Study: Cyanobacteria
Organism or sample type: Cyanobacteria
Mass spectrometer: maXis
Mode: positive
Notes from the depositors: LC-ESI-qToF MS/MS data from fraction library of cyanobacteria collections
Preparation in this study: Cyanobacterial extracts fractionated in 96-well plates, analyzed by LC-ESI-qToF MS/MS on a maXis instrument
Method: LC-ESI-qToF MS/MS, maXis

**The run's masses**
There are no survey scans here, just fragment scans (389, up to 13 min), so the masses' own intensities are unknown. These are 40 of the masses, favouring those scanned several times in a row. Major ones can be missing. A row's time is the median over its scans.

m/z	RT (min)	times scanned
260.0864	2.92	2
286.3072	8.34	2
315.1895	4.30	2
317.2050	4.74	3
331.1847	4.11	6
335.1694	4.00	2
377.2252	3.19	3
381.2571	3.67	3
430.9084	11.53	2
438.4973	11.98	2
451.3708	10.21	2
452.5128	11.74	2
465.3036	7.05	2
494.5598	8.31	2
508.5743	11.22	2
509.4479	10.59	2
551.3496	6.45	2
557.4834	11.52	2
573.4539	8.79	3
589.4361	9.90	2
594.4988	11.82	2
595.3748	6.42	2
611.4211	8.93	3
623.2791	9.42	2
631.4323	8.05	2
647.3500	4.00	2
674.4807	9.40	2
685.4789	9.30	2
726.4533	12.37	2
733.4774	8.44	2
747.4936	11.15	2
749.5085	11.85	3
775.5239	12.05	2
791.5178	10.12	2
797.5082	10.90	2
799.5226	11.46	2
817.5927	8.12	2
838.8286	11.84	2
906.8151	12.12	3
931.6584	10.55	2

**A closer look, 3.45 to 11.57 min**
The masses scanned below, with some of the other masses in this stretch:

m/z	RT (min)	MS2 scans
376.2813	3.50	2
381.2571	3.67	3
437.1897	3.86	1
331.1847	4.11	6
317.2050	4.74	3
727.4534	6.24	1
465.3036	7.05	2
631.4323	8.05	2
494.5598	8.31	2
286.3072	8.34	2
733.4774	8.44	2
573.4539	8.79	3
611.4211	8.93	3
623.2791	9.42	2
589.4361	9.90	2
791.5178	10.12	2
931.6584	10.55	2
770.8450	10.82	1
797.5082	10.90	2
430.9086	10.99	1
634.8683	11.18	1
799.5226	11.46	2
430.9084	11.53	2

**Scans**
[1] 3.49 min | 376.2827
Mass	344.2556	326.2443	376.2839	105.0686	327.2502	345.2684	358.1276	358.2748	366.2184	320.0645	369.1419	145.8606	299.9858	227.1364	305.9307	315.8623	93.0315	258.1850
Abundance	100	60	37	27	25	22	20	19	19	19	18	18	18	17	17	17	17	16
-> Ion formula probably C23H38NO3+.

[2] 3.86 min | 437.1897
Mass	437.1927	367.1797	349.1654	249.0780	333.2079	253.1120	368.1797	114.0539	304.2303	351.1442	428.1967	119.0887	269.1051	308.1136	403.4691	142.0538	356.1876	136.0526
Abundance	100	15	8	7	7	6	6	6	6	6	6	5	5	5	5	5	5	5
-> Ion formula probably C24H30NaO6+. Another ion of the same compound would help confirm this.

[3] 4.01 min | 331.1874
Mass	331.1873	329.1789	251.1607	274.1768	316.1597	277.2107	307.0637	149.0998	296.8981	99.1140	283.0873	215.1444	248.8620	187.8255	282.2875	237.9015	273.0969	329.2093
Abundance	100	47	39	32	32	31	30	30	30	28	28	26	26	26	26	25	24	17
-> Ion formula probably C20H27O4+. A better scan would help confirm this. Some main peaks are unassigned, so the spectrum may be mixed.

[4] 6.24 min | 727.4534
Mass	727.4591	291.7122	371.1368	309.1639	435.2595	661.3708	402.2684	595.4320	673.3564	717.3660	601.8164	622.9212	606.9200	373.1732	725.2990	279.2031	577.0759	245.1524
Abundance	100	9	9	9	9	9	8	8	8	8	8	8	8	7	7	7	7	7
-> Ion formula probably C38H62N4NaO8+. What was isolated is the M+2 isotope of that ion. Confidence 0.54.

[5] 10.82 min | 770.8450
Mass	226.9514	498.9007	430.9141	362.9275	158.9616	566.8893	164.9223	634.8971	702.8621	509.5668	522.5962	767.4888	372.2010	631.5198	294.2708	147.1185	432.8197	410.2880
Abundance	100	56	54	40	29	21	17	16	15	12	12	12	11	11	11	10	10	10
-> Likely salt cluster ion: C11H7O18F6Na10+. A better scan would help confirm this. Confidence 0.79.

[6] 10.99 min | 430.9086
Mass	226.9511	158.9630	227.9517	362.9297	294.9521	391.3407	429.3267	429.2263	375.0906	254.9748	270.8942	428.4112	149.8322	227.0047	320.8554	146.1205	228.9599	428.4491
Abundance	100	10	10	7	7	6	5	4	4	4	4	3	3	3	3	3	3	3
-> Reads as inorganic or metal-containing ion. Confidence 0.80.

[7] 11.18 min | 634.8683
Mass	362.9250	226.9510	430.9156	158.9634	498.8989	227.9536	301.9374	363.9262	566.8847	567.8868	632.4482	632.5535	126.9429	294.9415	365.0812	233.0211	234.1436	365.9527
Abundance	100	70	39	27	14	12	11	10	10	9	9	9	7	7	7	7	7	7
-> Reads as inorganic or metal-containing ion. A better scan would help confirm this. Confidence 0.64.

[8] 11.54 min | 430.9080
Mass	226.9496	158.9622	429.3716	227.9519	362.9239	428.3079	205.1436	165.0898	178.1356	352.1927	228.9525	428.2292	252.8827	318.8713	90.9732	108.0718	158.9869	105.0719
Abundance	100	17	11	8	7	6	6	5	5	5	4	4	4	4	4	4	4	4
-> Reads as inorganic or metal-containing ion. Confidence 0.80.

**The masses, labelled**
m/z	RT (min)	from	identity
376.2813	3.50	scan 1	tentatively C23H38NO3+
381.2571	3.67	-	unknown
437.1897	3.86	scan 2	tentatively C24H30NaO6+
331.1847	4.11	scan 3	tentatively C20H27O4+ (the spectrum may be mixed)
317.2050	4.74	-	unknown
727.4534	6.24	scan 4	perhaps an isotope peak of C38H62N4NaO8+
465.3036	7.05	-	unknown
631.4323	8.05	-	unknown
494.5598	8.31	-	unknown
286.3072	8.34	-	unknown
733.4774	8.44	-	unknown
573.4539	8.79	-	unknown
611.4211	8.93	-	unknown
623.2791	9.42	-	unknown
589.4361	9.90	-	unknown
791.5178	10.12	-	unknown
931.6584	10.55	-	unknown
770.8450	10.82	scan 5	probably a salt cluster ion
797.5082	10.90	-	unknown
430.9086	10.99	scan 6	probably an inorganic or metal-containing ion
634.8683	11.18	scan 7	probably an inorganic or metal-containing ion
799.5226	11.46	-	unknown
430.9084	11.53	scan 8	probably an inorganic or metal-containing ion